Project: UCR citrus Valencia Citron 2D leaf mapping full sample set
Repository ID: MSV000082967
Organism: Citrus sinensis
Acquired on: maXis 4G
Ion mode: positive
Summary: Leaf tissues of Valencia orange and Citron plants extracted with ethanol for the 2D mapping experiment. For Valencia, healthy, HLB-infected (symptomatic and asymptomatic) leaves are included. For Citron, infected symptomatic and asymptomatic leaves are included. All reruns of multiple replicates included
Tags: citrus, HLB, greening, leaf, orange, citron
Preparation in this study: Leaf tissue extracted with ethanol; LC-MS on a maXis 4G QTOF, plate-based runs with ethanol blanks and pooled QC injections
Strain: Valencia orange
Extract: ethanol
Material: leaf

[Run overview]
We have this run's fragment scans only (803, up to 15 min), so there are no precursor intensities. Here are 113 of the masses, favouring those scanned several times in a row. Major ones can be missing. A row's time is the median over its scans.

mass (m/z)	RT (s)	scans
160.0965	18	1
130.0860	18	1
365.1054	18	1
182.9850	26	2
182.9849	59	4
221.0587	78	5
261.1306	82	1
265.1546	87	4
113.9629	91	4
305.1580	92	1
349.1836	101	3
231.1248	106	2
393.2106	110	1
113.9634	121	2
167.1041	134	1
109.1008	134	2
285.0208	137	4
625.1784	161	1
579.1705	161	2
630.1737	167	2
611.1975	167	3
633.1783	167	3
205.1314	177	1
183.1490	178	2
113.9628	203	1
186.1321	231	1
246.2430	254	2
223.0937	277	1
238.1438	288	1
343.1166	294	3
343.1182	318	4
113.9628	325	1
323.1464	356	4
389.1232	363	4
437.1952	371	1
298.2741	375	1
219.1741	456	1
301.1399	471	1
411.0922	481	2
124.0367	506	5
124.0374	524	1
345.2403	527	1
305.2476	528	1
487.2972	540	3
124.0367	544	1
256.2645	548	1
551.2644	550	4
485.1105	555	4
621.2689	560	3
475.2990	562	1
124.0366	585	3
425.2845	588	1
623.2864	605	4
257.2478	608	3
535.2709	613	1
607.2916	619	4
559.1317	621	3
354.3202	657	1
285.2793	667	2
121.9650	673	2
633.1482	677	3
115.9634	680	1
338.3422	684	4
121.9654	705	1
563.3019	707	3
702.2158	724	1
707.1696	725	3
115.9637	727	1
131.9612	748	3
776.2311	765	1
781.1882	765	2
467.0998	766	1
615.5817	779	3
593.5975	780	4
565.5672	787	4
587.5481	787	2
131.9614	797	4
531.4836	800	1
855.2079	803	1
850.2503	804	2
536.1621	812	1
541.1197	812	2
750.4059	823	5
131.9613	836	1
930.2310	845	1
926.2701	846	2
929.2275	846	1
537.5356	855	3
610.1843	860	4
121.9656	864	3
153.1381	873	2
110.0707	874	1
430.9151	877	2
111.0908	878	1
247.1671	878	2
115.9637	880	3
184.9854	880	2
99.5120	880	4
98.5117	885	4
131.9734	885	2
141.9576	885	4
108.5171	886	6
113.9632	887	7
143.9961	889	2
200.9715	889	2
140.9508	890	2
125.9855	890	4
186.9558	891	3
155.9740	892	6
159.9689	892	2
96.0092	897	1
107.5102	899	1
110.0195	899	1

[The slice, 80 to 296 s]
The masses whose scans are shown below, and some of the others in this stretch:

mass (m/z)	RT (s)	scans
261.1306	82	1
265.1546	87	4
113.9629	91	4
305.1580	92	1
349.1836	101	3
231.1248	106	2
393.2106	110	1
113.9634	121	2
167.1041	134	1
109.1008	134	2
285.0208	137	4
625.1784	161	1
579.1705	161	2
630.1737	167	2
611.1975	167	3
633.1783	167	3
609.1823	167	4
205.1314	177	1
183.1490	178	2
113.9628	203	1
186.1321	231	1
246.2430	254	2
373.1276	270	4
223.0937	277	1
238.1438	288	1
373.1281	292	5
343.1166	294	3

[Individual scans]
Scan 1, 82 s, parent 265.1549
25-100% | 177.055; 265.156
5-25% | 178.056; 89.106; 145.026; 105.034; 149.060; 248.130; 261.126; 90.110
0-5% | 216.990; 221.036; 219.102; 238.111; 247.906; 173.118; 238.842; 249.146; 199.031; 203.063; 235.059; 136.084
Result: Likely Feruloylputrescine, COc1cc(C=CC(=O)NCCCCN)ccc1O or a close isomer (C14H20N2O3, [M+H]+). This scan alone may not settle the call.
Peaks:
89.106 C4H13N2+
105.034 C7H5O+
149.060 C9H9O2+
177.055 C10H9O3+ (loss of C4H12N2)
265.156 C14H21N2O3+ (precursor)
Structure candidates for C14H20N2O3 [M+H]+, most likely first:
0.42 Feruloylputrescine, COc1cc(C=CC(=O)NCCCCN)ccc1O
0.16 COc1ccc(C=CC(=O)NCCCCN)cc1O
0.42 something else

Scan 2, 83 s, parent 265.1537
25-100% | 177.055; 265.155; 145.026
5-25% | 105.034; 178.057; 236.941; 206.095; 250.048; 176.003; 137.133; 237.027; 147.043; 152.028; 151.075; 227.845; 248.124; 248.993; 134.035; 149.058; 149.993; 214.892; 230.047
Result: Likely Feruloylputrescine, COc1cc(C=CC(=O)NCCCCN)ccc1O or a close isomer (C14H20N2O3, [M+H]+).
Peaks:
105.034 C7H5O+
137.133 C10H17+
147.043 C9H7O2+
151.075 C9H11O2+
177.055 C10H9O3+ (loss of C4H12N2)
265.155 C14H21N2O3+ (precursor)
Structure candidates for C14H20N2O3 [M+H]+, most likely first:
0.47 Feruloylputrescine, COc1cc(C=CC(=O)NCCCCN)ccc1O
0.20 COc1ccc(C=CC(=O)NCCCCN)cc1O
0.33 something else

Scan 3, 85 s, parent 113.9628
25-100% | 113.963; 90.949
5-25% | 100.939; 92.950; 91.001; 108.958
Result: Reads as inorganic or metal-containing ion. This scan alone may not settle the call.

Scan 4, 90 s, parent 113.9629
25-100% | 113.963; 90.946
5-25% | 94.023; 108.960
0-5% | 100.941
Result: Reads as inorganic or metal-containing ion. This scan alone may not settle the call.

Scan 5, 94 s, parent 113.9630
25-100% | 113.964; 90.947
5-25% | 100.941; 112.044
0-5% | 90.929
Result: Reads as inorganic or metal-containing ion. This scan alone may not settle the call.

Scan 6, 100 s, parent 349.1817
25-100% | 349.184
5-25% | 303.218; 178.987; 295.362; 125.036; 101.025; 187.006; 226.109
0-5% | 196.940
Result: Ion formula probably C14H30NaO8+. Another ion of the same compound would help confirm this.

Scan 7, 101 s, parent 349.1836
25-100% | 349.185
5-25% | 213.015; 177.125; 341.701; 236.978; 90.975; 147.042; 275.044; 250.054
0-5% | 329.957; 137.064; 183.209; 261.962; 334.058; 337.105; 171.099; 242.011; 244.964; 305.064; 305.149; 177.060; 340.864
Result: Ion formula probably C14H30NaO8+. Another ion of the same compound would help confirm this.

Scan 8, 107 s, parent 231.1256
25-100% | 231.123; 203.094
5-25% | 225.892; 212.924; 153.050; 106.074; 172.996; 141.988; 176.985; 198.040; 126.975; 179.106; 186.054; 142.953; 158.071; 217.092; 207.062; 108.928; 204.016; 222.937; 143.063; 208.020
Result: Ion formula probably C12H15N4O+. This scan alone may not settle the call.

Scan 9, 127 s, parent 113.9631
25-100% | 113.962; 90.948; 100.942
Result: Probably not a sample metabolite as such: iron adduct ion, FeC2H4NO+. This scan alone may not settle the call.

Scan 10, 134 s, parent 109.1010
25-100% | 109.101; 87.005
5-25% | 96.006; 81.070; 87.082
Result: Ion formula probably C8H13+. This scan alone may not settle the call.

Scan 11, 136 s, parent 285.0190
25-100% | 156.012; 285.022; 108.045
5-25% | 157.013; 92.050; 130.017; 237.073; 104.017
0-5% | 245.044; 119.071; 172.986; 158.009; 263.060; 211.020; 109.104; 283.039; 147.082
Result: Likely Sulfachloropyridazine, Nc1ccc(S(=O)(=O)Nc2ccc(Cl)nn2)cc1 (C10H9ClN4O2S, [M+H]+). Class: Benzene and substituted derivatives.
Peaks:
92.050 C6H6N+ (*c1ccc(N)cc1)
104.017 C3H6NOS+
108.045 C6H6NO+
130.017 C4H5ClN3+ (*Nc1ccc(Cl)nn1)
156.012 C6H6NO2S+ (*S(=O)(=O)c1ccc(N)cc1)
285.022 C10H10ClN4O2S+ (precursor)
Structure candidates for C10H9ClN4O2S [M+H]+, most likely first:
0.89 Sulfachloropyridazine, Nc1ccc(S(=O)(=O)Nc2ccc(Cl)nn2)cc1
0.04 Sulfaclozine, Nc1ccc(S(=O)(=O)Nc2cncc(Cl)n2)cc1
0.07 something else

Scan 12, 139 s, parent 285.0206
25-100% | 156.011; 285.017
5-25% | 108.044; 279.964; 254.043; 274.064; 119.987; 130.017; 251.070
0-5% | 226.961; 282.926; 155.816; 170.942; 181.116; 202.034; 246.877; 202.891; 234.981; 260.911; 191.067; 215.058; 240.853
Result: Tentatively Sulfaclozine, Nc1ccc(S(=O)(=O)Nc2cncc(Cl)n2)cc1 (C10H9ClN4O2S, [M+H]+).
Peaks:
108.044 C6H6NO+
130.017 C4H5ClN3+
156.011 C6H6NO2S+
285.017 C10H10ClN4O2S+ (precursor)
Structure candidates for C10H9ClN4O2S [M+H]+, most likely first:
0.58 Sulfaclozine, Nc1ccc(S(=O)(=O)Nc2cncc(Cl)n2)cc1
0.36 Sulfachloropyridazine, Nc1ccc(S(=O)(=O)Nc2ccc(Cl)nn2)cc1
0.06 something else

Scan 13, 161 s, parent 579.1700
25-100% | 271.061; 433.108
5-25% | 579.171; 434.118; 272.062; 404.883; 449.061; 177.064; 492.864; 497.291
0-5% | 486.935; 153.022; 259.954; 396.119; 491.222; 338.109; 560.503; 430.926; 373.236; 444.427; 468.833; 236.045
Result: C27H31O14+; most likely C27H30O14 as [M+H]+. No structure assigned. This scan alone may not settle the call.
Peaks:
271.061 C15H11O5+
579.171 C27H31O14+ (precursor)

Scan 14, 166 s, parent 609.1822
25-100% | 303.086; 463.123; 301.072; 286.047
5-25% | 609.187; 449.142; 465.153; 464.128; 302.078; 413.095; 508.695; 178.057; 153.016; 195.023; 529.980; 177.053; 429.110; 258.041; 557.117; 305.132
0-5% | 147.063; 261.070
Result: [M+H]+ of C28H32O15; a weak lead is Diosmin, COc1ccc(-c2cc(=O)c3c(O)cc(OC4OC(COC5OC(C)C(O)C(O)C5O)C(O)C(O)C4O)cc3o2)cc1O or something close to it.
Peaks:
177.053 C10H9O3+
301.072 C16H13O6+
303.086 C16H15O6+
305.132 C24H17+
449.142 C22H25O10+
463.123 C22H23O11+
465.153 C26H25O8+
609.187 C28H33O15+ (precursor)

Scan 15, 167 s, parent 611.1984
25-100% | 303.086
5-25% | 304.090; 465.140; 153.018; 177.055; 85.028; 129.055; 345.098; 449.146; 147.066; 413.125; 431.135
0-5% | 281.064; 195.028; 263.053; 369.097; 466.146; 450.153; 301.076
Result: Level 2: Hesperidin | C28H34O15 | [M+H]+ | OC1C(O)C(C)OC(OCC2OC(Oc3cc(O)c4c(c3)OC(c3ccc(OC)c(O)c3)CC4=O)C(O)C(O)C2O)C1O The spectrum does not separate it from 7-[(2-O-alpha-L-Rhamnopyranosyl-beta-D-glucopyranosyl)oxy]-4',5-dihydroxy-3'-methoxyflavanone (COc1cc(C2CC(=O)c3c(O)cc(OC4OC(CO)C(O)C(O)C4OC4OC(C)C(O)C(O)C4O)cc3O2)ccc1O).
Peaks:
85.028 C4H5O2+
129.055 C6H9O3+
147.066 C6H11O4+
153.018 C7H5O4+
177.055 C10H9O3+
195.028 C9H7O5+
263.053 C13H11O6+
303.086 C16H15O6+
345.098 C18H17O7+
369.097 C20H17O7+
431.135 C22H23O9+
465.140 C22H25O11+

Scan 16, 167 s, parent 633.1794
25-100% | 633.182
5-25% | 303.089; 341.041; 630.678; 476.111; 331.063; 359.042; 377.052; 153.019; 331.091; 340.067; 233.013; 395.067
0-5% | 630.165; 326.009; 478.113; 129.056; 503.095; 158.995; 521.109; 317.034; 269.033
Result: Comes out with scan 15, and together they fit one molecule, C28H34O15, as [M+H]+ there and [M+Na]+ here. That would make the ion C28H34NaO15+.
Peaks:
303.089 C9H19O11+
331.091 C19H16NaO4+
633.182 C28H34NaO15+ (precursor)

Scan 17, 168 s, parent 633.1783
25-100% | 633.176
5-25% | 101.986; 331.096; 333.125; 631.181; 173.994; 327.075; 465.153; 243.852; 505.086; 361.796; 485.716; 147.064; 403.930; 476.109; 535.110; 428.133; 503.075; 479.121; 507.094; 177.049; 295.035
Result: Appears at about the same time as scan 15, and the two masses fit one molecule, C28H34O15, as [M+H]+ there and [M+Na]+ here. So this ion is probably C28H34NaO15+.
Peaks:
147.064 C6H11O4+
331.096 C21H15O4+
479.121 C22H23O12+
503.075 C21H20NaO13+
535.110 C24H23O14+
633.176 C28H34NaO15+ (precursor)
Structure candidates for C28H34O15 [M+Na]+, most likely first:
0.28 Hesperidin, COc1ccc(C2CC(=O)c3c(O)cc(OC4OC(COC5OC(C)C(O)C(O)C5O)C(O)C(O)C4O)cc3O2)cc1O
0.05 Clematin, COc1cc(C2CC(=O)c3c(O)cc(OC4OC(COC5OC(C)C(O)C(O)C5O)C(O)C(O)C4O)cc3O2)ccc1O
0.67 something else

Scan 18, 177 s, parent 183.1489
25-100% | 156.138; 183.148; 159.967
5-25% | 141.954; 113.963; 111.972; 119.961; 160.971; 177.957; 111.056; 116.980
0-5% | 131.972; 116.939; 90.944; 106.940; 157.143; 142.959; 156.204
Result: C10H19N2O+; most likely C10H18N2O as [M+H]+. No structure assigned. This scan alone may not settle the call.
Peaks:
156.138 C9H18NO+ (loss of HCN)
183.148 C10H19N2O+ (precursor)

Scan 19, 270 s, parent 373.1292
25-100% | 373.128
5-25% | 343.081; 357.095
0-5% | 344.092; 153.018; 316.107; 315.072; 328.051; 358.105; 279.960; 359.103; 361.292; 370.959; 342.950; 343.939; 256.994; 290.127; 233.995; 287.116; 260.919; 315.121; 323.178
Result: C20H21O7+; most likely C20H20O7 as [M+H]+. No structure assigned.
Peaks:
153.018 C7H5O4+
315.121 C18H19O5+ (loss of C2H2O2)
343.081 C18H15O7+ (loss of C2H6)
357.095 C19H17O7+ (loss of CH4)
373.128 C20H21O7+ (precursor)
Structure candidates for C20H20O7 [M+H]+, most likely first:
0.04 Sinensetin, COc1ccc(-c2cc(=O)c3c(OC)c(OC)c(OC)cc3o2)cc1OC
0.03 2-(2,5-dimethoxyphenyl)-5,6,8-trimethoxychromen-4-one, COc1ccc(OC)c(-c2cc(=O)c3c(OC)c(OC)cc(OC)c3o2)c1
0.03 Tangeritin, COc1ccc(-c2cc(=O)c3c(OC)c(OC)c(OC)c(OC)c3o2)cc1
0.90 something else

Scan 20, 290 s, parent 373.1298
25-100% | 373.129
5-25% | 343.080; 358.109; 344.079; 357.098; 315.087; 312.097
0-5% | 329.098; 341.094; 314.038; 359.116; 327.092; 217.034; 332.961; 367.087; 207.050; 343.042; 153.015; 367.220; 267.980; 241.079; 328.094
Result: C20H21O7+; most likely C20H20O7 as [M+H]+. No structure assigned.

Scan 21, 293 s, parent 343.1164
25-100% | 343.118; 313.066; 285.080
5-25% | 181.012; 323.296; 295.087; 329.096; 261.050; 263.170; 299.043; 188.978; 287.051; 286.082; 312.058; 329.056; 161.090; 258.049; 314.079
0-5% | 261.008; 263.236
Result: C19H19O6+; most likely C19H18O6 as [M+H]+. No structure assigned.

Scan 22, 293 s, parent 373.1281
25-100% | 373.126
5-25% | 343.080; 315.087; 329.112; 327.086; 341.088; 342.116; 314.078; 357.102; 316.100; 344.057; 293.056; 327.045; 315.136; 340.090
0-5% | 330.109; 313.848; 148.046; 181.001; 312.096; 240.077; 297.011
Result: C20H21O7+; most likely C20H20O7 as [M+H]+. No structure assigned.

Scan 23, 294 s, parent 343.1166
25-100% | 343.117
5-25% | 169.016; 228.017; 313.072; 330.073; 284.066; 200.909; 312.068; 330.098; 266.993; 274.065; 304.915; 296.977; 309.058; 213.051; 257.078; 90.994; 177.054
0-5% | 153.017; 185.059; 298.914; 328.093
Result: Composition C19H19O6+; not identified further. This scan alone may not settle the call.

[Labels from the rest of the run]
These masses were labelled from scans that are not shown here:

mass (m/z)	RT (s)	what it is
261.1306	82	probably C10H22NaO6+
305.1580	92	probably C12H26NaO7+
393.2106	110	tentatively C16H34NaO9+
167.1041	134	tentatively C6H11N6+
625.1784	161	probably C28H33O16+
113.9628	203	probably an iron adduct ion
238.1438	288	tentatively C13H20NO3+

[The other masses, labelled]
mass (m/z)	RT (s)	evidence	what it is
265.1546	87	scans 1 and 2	likely Feruloylputrescine or an isomer, C14H20N2O3 [M+H]+
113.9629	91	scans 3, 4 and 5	probably an inorganic or metal-containing ion
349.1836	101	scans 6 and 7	tentatively C14H30NaO8+
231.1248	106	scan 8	tentatively C12H15N4O+
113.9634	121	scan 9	probably an iron adduct ion
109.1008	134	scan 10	tentatively C8H13+
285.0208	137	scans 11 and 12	likely Sulfachloropyridazine, C10H9ClN4O2S [M+H]+, often an added standard
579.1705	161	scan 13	probably C27H30O14 [M+H]+
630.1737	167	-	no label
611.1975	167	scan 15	putatively Hesperidin or an isomer, C28H34O15 [M+H]+
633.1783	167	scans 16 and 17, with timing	probably [M+Na]+ of the molecule that gives 611.1975 (putatively Hesperidin or an isomer)
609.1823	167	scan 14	tentatively Diosmin or an isomer, C28H32O15 [M+H]+
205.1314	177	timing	probably [M+Na]+ of the molecule that gives 183.1490 (C10H18N2O)
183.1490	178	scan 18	probably C10H18N2O [M+H]+
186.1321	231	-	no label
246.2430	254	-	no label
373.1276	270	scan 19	probably C20H20O7 [M+H]+
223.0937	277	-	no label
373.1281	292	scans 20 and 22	probably C20H20O7 [M+H]+
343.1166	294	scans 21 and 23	probably C19H18O6 [M+H]+

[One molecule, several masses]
- At 167 s, 2 masses probably come from one molecule, putatively Hesperidin or an isomer (C28H34O15): 611.1975 [M+H]+ and 633.1783 [M+Na]+.
- At 178 s, 2 masses probably come from one molecule, C10H18N2O: 183.1490 [M+H]+ and 205.1314 [M+Na]+.